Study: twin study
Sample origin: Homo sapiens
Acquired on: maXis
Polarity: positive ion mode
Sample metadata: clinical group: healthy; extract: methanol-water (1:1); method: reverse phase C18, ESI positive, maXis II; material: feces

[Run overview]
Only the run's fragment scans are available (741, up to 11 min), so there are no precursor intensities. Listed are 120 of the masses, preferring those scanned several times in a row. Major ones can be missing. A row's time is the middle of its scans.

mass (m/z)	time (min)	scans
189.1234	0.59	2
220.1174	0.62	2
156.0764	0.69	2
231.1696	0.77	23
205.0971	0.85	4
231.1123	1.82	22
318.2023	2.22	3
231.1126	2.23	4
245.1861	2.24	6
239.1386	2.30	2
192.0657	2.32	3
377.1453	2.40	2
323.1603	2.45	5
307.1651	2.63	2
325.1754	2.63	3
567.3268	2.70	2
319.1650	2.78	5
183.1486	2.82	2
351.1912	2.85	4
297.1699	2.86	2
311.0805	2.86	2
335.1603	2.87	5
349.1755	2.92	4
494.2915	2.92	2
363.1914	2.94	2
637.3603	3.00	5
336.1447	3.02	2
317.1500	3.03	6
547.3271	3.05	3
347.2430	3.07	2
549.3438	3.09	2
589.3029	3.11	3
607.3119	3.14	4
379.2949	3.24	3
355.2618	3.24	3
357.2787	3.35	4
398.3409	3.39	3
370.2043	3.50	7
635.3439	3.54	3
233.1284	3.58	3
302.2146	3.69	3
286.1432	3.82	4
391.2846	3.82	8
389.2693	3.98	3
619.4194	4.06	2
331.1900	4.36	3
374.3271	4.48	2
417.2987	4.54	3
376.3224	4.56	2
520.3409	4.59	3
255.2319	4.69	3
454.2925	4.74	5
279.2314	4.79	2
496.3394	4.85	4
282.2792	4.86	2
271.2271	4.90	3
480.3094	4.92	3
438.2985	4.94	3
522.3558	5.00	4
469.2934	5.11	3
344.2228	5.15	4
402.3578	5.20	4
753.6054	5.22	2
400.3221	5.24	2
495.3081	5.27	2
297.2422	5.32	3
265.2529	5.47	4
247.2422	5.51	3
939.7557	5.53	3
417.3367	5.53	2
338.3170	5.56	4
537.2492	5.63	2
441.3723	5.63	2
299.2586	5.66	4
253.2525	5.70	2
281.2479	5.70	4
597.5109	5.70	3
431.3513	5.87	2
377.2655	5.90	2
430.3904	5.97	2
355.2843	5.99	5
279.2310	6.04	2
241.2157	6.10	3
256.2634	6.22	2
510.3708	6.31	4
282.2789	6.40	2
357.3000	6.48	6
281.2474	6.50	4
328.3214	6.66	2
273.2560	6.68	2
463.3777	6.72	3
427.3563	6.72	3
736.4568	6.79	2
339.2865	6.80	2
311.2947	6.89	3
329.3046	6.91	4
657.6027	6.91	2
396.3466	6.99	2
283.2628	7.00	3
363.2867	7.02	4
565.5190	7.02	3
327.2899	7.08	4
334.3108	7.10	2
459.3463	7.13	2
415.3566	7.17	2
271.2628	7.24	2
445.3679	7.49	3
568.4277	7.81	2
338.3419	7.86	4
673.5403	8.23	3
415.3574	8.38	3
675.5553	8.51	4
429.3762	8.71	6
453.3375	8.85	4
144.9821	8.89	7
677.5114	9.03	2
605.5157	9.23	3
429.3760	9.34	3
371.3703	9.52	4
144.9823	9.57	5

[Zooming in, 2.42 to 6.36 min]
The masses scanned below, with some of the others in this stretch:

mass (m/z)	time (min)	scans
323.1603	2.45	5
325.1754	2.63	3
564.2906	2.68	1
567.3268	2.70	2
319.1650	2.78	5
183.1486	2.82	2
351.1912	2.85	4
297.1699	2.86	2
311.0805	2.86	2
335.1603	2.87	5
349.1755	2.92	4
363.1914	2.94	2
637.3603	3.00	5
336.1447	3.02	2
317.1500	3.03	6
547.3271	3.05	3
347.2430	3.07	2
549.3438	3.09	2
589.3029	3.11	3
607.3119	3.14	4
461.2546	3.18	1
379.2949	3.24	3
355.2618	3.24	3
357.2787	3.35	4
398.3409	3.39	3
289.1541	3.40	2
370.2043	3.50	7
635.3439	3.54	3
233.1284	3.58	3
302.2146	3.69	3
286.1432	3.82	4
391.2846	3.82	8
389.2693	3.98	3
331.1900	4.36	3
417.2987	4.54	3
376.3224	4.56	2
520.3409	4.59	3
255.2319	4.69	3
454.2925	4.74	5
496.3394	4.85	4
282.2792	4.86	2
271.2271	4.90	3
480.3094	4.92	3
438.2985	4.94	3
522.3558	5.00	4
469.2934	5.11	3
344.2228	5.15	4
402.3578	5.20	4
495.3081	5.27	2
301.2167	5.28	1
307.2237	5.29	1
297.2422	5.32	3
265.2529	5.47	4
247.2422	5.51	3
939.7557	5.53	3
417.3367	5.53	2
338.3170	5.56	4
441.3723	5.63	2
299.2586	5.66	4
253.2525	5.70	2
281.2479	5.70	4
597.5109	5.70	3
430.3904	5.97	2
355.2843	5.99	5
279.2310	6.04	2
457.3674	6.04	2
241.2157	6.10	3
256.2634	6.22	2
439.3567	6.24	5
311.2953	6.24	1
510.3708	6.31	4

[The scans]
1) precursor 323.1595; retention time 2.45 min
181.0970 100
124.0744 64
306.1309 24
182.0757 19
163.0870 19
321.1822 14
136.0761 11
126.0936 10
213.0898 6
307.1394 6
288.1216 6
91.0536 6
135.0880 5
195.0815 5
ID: Likely formula C16H22N2O5 ([M+H]+, ion C16H23N2O5+). Estimated probability 0.78.
Assigned peaks: 91.0536 = C7H7+ | 124.0744 = C7H10NO+ | 136.0761 = C8H10NO+ | 163.0870 = C9H11N2O+ | 181.0970 = C9H13N2O2+ | 213.0898 = C14H13O2+ | 288.1216 = C16H18NO4+ (loss of H2O + NH3) | 306.1309 = C16H20NO5+ (loss of NH3)

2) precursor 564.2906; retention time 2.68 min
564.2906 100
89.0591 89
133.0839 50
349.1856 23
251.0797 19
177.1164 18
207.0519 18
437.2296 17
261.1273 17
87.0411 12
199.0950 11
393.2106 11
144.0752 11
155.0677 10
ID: Low-mass fragments fit 89.0591 C4H9O2+. No formula scored well. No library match.

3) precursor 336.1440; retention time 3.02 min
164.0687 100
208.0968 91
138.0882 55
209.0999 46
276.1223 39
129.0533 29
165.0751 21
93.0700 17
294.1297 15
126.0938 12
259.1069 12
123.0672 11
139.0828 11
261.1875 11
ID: Precursor loses C2H4O2 to 276.1223. Low-mass fragments fit 93.0700 C7H9+. No formula scored well. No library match.

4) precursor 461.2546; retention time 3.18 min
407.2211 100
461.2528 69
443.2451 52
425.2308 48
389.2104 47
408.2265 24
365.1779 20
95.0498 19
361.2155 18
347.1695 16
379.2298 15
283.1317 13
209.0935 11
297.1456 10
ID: Likely formula C26H36O7 ([M+H]+, ion C26H37O7+). Estimated probability 0.92.
Assigned peaks: 95.0498 = C6H7O+ | 283.1317 = C18H19O3+ | 361.2155 = C25H29O2+ | 389.2104 = C26H29O3+ | 407.2211 = C26H31O4+ (loss of 3 H2O) | 425.2308 = C26H33O5+ (loss of 2 H2O) | 461.2528 = C26H37O7+ precursor

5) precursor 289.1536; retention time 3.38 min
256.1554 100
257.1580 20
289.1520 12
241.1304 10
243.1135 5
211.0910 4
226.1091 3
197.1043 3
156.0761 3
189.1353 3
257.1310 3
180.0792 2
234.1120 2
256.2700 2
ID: Tentative formulas, best first: C16H21N2O3+, score 0.34. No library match.

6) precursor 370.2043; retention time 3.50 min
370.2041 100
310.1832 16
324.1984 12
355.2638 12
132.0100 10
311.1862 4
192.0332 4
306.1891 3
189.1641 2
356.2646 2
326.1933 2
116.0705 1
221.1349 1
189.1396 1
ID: Best ion formula, uncertain: C19H32NO4S+. This scan alone may not settle the call. Estimated probability 0.78.
Assigned peaks: 116.0705 = C5H10NO2+ | 132.0100 = C4H6NO2S+ | 189.1641 = C14H21+ | 221.1349 = C14H21S+ | 306.1891 = C18H28NOS+ (loss of CH2O2 + H2O) | 310.1832 = C17H28NO2S+ (loss of C2H4O2) | 324.1984 = C18H30NO2S+ (loss of CH2O2) | 370.2041 = C19H32NO4S+ precursor

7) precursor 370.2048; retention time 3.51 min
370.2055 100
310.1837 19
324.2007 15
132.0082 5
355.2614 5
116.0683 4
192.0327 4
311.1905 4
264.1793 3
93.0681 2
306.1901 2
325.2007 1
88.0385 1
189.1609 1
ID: Likely formula C19H31NO4S ([M+H]+, ion C19H32NO4S+). Estimated probability 0.81.
Assigned peaks: 88.0385 = C3H6NO2+ | 192.0327 = C6H10NO4S+ | 310.1837 = C17H28NO2S+ (loss of C2H4O2) | 311.1905 = C17H29NO2S+• | 370.2055 = C19H32NO4S+ precursor

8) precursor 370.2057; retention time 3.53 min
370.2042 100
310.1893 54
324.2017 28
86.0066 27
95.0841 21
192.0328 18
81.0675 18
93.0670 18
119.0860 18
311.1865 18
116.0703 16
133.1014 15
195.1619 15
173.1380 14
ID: Best ion formula, uncertain: C19H32NO4S+. This scan alone may not settle the call.

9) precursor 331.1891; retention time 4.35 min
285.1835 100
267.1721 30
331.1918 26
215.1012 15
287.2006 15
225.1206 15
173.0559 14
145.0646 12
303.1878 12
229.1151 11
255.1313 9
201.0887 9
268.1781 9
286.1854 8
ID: The ion is C20H27O4+. Estimated probability 1.00.
Assigned peaks: 145.0646 = C10H9O+ | 267.1721 = C19H23O+ (loss of CH2O2 + H2O) | 285.1835 = C19H25O2+ (loss of CH2O2) | 287.2006 = C19H27O2+ (loss of CO2) | 331.1918 = C20H27O4+ precursor
Possible structures for C20H26O4 [M+H]+ (probability): Carnosol, CC(C)c1cc2c(c(O)c1O)C13CCCC(C)(C)C1CC2OC3=O, p=0.26 | CC(C)c1cc(O)c2c(c1O)C1CC3C(C)(C)CCCC23C(=O)O1, p=0.07 | other, p=0.67

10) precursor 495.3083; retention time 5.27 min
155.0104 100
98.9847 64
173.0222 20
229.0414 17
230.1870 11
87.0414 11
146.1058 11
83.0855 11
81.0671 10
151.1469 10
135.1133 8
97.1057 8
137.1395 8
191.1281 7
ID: The ion is C24H48O8P+. Estimated probability 0.91.
Assigned peaks: 83.0855 = C6H11+ | 98.9847 = H4O4P+ | 151.1469 = C11H19+ | 155.0104 = C3H8O5P+ | 191.1281 = C9H19O4+

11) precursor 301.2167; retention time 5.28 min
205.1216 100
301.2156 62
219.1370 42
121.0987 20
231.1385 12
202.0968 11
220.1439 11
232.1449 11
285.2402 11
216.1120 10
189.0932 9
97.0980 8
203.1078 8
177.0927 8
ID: Best ion formula, uncertain: C20H29O2+. Estimated probability 0.80.
Assigned peaks: 205.1216 = C13H17O2+ (loss of C7H12) | 219.1370 = C14H19O2+ (loss of C6H10) | 220.1439 = C14H20O2+• | 231.1385 = C15H19O2+ (loss of C5H10) | 232.1449 = C15H20O2+• | 301.2156 = C20H29O2+ precursor
Possible structures for C20H28O2 [M+H]+ (probability): CC(C)C1=C(O)C(=O)C=C2C1=CCC1C(C)(C)CCCC21C, p=0.04 | C=C(C)C1CCC2CC1c1c(O)cc(CCCCC)cc1O2, p=0.04 | CC(C)C1=C2CCC3C(C)(C)CCCC3(C)C2=CC(=O)C1=O, p=0.03 | other, p=0.89

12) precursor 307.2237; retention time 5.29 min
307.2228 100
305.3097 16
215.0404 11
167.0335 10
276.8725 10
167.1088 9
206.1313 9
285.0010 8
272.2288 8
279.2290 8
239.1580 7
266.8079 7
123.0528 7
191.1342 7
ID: Best ion formula, uncertain: C17H32NaO3+. Another ion of the same compound would help confirm this.

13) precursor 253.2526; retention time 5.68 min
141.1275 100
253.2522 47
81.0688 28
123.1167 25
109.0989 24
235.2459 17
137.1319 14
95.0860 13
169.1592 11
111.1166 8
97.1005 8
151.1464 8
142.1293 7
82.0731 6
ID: The ion is C17H33O+. Estimated probability 1.00.
Assigned peaks: 81.0688 = C6H9+ | 95.0860 = C7H11+ | 97.1005 = C7H13+ | 111.1166 = C8H15+ | 123.1167 = C9H15+ | 137.1319 = C10H17+ | 141.1275 = C9H17O+ | 169.1592 = C11H21O+ (loss of C6H12) | 253.2522 = C17H33O+ precursor

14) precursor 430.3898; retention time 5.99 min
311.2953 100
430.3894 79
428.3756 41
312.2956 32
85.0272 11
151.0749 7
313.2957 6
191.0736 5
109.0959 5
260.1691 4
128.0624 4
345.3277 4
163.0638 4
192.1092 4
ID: The ion is C25H52NO4+. This scan alone may not settle the call. Estimated probability 0.96.
Assigned peaks: 85.0272 = C4H5O2+ | 151.0749 = C9H11O2+ | 311.2953 = C20H39O2+ | 430.3894 = C25H52NO4+ precursor
Possible structures for C25H52NO4 [M]+ (probability): bis(2-hydroxyethyl)-methyl-(2-octadecanoyloxyethyl)azanium, CCCCCCCCCCCCCCCCCC(=O)OCC[N+](C)(CCO)CCO, p=0.35 | other, p=0.65

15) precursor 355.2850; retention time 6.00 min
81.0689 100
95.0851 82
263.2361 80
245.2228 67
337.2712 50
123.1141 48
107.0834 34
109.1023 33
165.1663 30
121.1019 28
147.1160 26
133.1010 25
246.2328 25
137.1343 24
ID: Probably MG 18:2, C21H38O4, as [M+H]+.

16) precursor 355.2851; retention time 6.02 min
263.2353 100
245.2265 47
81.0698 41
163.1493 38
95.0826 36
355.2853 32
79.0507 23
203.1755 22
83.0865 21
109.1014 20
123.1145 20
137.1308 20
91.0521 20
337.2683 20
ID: Likely formula C21H38O4 ([M+H]+, ion C21H39O4+).

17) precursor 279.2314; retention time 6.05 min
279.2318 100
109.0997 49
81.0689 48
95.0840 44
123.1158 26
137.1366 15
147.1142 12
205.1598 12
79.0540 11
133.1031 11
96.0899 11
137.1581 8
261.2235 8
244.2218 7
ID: Best ion formula, uncertain: C18H31O2+. This scan alone may not settle the call.

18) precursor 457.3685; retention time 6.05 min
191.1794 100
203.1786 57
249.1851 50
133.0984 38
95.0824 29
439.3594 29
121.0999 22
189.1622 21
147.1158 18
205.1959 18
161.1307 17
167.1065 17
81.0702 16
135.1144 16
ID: Tentatively Oleanolic acid, CC1(C)CCC2(C(=O)O)CCC3(C)C(=CCC4C5(C)CCC(O)C(C)(C)C5CCC43C)C2C1 or a related isomer (C30H48O3, [M+H]+). Estimated probability 0.66. Class: Prenol lipids.
Assigned peaks: 81.0702 = C6H9+ | 121.0999 = C9H13+ | 147.1158 = C11H15+ | 167.1065 = C10H15O2+ | 189.1622 = C14H21+ | 191.1794 = C14H23+ | 203.1786 = C15H23+ | 249.1851 = C16H25O2+
Possible structures for C30H48O3 [M+H]+ (probability): Oleanolic acid, CC1(C)CCC2(C(=O)O)CCC3(C)C(=CCC4C5(C)CCC(O)C(C)(C)C5CCC43C)C2C1, p=0.20 | Ursolic acid, CC1CCC2(C(=O)O)CCC3(C)C(=CCC4C5(C)CCC(O)C(C)(C)C5CCC43C)C2C1C, p=0.12 | Katonic acid, CC1(C(=O)O)CCC2(C)CCC3(C)C(=CCC4C5(C)CCC(O)C(C)(C)C5CCC43C)C2C1, p=0.07 | Ursolic acid (Malol), CC1CC(C(=O)O)C2CCC3(C)C(=CCC4C5(C)CCC(O)C(C)(C)C5CCC43C)C2C1C, p=0.05 | Oleanolic Acid (Caryophyllin), CC1(C)CC(C(=O)O)C2CCC3(C)C(=CCC4C5(C)CCC(O)C(C)(C)C5CCC43C)C2C1, p=0.05 | other, p=0.51

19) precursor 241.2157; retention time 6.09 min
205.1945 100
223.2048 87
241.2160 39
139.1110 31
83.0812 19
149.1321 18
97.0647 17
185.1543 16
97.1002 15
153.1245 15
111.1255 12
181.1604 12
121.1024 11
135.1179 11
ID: The ion is C15H29O2+. Estimated probability 1.00.
Assigned peaks: 97.0647 = C6H9O+ | 97.1002 = C7H13+ | 139.1110 = C9H15O+ | 205.1945 = C15H25+ (loss of 2 H2O) | 223.2048 = C15H27O+ (loss of H2O) | 241.2160 = C15H29O2+ precursor

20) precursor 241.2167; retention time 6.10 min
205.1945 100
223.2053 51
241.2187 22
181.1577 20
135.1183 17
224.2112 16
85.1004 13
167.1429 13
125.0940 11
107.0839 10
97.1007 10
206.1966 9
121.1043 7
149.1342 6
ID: Best ion formula, uncertain: C15H29O2+. This scan alone may not settle the call. Estimated probability 0.78.
Assigned peaks: 85.1004 = C6H13+ | 97.1007 = C7H13+ | 167.1429 = C11H19O+ (loss of C4H10O) | 181.1577 = C12H21O+ (loss of C3H8O) | 205.1945 = C15H25+ (loss of 2 H2O) | 223.2053 = C15H27O+ (loss of H2O)
Possible structures for C15H28O2 [M+H]+ (probability): 7-nonyloxepan-2-one, CCCCCCCCCC1CCCCC(=O)O1, p=0.16 | other, p=0.84

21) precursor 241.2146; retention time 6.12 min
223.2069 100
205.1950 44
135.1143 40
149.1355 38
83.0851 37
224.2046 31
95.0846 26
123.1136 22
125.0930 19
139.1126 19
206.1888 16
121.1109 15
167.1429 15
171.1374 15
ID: Best ion formula, uncertain: C15H29O2+.

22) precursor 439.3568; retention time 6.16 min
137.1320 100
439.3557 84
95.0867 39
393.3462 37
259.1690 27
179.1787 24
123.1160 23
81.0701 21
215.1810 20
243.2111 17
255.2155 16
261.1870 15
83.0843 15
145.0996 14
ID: Tentatively Betulinic Acid, C=C(C)C1CCC2(C(=O)O)CCC3(C)C(CCC4C5(C)CCC(O)C(C)(C)C5CCC43C)C12 or a related isomer (C30H48O3, [M+H-H2O]+). This scan alone may not settle the call. Estimated probability 0.52.
Assigned peaks: 81.0701 = C6H9+ | 83.0843 = C6H11+ | 123.1160 = C9H15+ | 137.1320 = C10H17+ | 179.1787 = C13H23+ | 243.2111 = C18H27+ | 259.1690 = C17H23O2+ | 439.3557 = C30H47O2+ precursor
Possible structures for C30H48O3 [M+H-H2O]+ (probability): Betulinic Acid, C=C(C)C1CCC2(C(=O)O)CCC3(C)C(CCC4C5(C)CCC(O)C(C)(C)C5CCC43C)C12, p=0.32 | other, p=0.68

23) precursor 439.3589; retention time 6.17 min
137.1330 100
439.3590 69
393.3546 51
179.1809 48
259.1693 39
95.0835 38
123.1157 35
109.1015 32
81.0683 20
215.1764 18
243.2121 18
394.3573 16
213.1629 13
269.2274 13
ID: Precursor loses CH2O2 to 393.3546. Low-mass fragments fit 137.1330 C10H17+, 123.1157 C9H15+, 109.1015 C8H13+. No formula scored well. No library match.

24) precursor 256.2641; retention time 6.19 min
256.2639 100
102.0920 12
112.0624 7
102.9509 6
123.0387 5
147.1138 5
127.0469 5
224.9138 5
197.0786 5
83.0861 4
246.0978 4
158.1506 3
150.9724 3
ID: Best ion formula, uncertain: C16H34NO+. This scan alone may not settle the call.

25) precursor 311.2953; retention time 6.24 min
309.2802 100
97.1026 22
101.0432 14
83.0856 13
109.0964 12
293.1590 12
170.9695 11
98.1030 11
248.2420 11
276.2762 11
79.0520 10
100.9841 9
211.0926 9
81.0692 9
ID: Likely formula C20H38O2 ([M+H]+, ion C20H39O2+).

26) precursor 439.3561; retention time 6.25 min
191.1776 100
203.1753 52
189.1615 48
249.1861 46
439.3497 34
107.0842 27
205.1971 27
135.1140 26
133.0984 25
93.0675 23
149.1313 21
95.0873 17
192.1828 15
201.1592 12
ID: The ion is C30H47O2+. This scan alone may not settle the call.

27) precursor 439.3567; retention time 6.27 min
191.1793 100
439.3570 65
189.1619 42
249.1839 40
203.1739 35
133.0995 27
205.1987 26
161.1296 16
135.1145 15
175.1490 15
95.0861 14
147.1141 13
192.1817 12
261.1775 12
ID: The ion is C30H47O2+. This scan alone may not settle the call. Some main peaks are unassigned, so the spectrum may be mixed.

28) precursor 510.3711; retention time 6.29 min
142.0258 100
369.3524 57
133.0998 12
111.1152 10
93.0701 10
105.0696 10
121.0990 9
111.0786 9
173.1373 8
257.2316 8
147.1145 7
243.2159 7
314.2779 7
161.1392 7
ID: Tentatively CC(C)CCCC(C)C1CCC2C3CC=C4CC(OP(=O)(O)OCCN)CCC4(C)C3CCC12C or a related isomer (C29H52NO4P, [M+H]+). This scan alone may not settle the call. Estimated probability 0.69.
Assigned peaks: 93.0701 = C7H9+ | 105.0696 = C8H9+ | 133.0998 = C10H13+ | 142.0258 = C2H9NO4P+ | 369.3524 = C27H45+
Possible structures for C29H52NO4P [M+H]+ (probability): CC(C)CCCC(C)C1CCC2C3CC=C4CC(OP(=O)(O)OCCN)CCC4(C)C3CCC12C, p=0.42 | other, p=0.58

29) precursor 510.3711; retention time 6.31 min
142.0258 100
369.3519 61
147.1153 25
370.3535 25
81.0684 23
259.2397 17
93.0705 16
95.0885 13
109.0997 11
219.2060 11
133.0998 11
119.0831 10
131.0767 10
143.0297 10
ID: [M+H]+ of C29H52NO4P; best candidate, uncertain: CC(C)CCCC(C)C1CCC2C3CC=C4CC(OP(=O)(O)OCCN)CCC4(C)C3CCC12C. Estimated probability 0.51. Class: Steroids and steroid derivatives.
Assigned peaks: 93.0705 = C7H9+ | 133.0998 = C10H13+ | 142.0258 = C2H9NO4P+ | 147.1153 = C11H15+ | 259.2397 = C19H31+ | 369.3519 = C27H45+
Possible structures for C29H52NO4P [M+H]+ (probability): CC(C)CCCC(C)C1CCC2C3CC=C4CC(OP(=O)(O)OCCN)CCC4(C)C3CCC12C, p=0.51 | other, p=0.49

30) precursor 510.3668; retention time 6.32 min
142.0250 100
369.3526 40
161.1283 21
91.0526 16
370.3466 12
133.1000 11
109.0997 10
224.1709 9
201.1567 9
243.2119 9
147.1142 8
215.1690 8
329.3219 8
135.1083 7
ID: Tentatively CC(C)CCCC(C)C1CCC2C3CC=C4CC(OP(=O)(O)OCCN)CCC4(C)C3CCC12C or a related isomer (C29H52NO4P, [M+H]+). This scan alone may not settle the call. Estimated probability 0.69.
Assigned peaks: 133.1000 = C10H13+ | 142.0250 = C2H9NO4P+ | 369.3526 = C27H45+ | 370.3466 = C26H44N+
Possible structures for C29H52NO4P [M+H]+ (probability): CC(C)CCCC(C)C1CCC2C3CC=C4CC(OP(=O)(O)OCCN)CCC4(C)C3CCC12C, p=0.42 | other, p=0.58

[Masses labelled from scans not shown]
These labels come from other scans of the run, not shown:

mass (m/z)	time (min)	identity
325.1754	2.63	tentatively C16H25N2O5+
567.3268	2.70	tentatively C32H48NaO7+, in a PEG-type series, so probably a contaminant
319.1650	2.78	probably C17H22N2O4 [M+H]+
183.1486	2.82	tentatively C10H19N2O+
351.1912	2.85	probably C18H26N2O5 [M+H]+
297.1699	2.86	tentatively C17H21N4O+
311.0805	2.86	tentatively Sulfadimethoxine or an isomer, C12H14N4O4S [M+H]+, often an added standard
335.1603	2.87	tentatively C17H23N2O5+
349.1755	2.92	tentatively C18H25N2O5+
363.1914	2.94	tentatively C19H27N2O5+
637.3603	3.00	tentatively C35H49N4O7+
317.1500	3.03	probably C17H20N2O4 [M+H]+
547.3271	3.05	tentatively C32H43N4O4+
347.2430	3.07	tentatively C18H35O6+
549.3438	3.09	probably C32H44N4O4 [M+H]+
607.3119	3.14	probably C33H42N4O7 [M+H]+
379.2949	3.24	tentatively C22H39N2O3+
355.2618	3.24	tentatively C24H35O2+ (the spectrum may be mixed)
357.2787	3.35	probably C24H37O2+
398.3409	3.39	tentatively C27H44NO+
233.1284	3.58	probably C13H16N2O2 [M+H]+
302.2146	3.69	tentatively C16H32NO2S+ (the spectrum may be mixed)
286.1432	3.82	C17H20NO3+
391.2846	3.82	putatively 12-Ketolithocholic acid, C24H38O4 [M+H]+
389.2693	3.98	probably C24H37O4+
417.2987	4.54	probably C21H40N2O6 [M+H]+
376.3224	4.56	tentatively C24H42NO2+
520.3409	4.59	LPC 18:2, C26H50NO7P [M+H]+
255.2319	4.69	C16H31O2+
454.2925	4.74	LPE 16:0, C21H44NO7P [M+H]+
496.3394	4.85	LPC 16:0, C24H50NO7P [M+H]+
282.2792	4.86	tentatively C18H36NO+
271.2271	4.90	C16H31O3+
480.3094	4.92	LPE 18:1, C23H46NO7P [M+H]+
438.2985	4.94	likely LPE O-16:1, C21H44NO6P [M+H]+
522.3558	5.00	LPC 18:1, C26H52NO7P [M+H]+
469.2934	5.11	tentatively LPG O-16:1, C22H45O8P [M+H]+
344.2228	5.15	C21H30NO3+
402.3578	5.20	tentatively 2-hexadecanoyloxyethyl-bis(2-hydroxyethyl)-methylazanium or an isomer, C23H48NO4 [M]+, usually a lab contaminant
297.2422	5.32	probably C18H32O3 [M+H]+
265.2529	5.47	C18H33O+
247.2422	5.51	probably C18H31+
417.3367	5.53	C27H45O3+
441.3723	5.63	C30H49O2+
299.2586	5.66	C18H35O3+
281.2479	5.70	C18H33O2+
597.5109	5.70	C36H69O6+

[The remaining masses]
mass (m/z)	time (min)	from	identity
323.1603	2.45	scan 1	probably C16H22N2O5 [M+H]+
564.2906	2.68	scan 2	unknown
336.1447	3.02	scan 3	unknown
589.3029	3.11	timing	probably [M+H-H2O]+ of the molecule that gives 607.3119 (C33H42N4O7)
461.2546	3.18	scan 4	probably C26H36O7 [M+H]+
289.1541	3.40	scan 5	unknown
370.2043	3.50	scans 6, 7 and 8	probably C19H31NO4S [M+H]+
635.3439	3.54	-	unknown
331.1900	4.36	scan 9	C20H27O4+
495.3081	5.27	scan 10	C24H48O8P+
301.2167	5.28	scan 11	tentatively C20H29O2+
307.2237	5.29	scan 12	tentatively C17H32NaO3+
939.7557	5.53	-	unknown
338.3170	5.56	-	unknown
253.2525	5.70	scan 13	C17H33O+
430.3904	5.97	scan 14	probably C25H52NO4+
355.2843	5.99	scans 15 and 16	likely MG 18:2, C21H38O4 [M+H]+
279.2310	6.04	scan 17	tentatively C18H31O2+
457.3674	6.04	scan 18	tentatively Oleanolic acid or an isomer, C30H48O3 [M+H]+
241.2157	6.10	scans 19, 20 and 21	C15H29O2+
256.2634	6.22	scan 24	tentatively C16H34NO+
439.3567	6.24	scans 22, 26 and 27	tentatively Betulinic Acid or an isomer, C30H48O3 [M+H-H2O]+
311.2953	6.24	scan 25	probably C20H38O2 [M+H]+
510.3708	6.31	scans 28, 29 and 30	tentatively CC(C)CCCC(C)C1CCC2C3CC=C4CC(OP(=O)(O)OCCN)CCC4(C)C3CCC12C or an isomer, C29H52NO4P [M+H]+

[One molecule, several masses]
- At 3.14 min, 2 masses probably come from one molecule, C33H42N4O7: 607.3119 [M+H]+ and 589.3029 [M+H-H2O]+.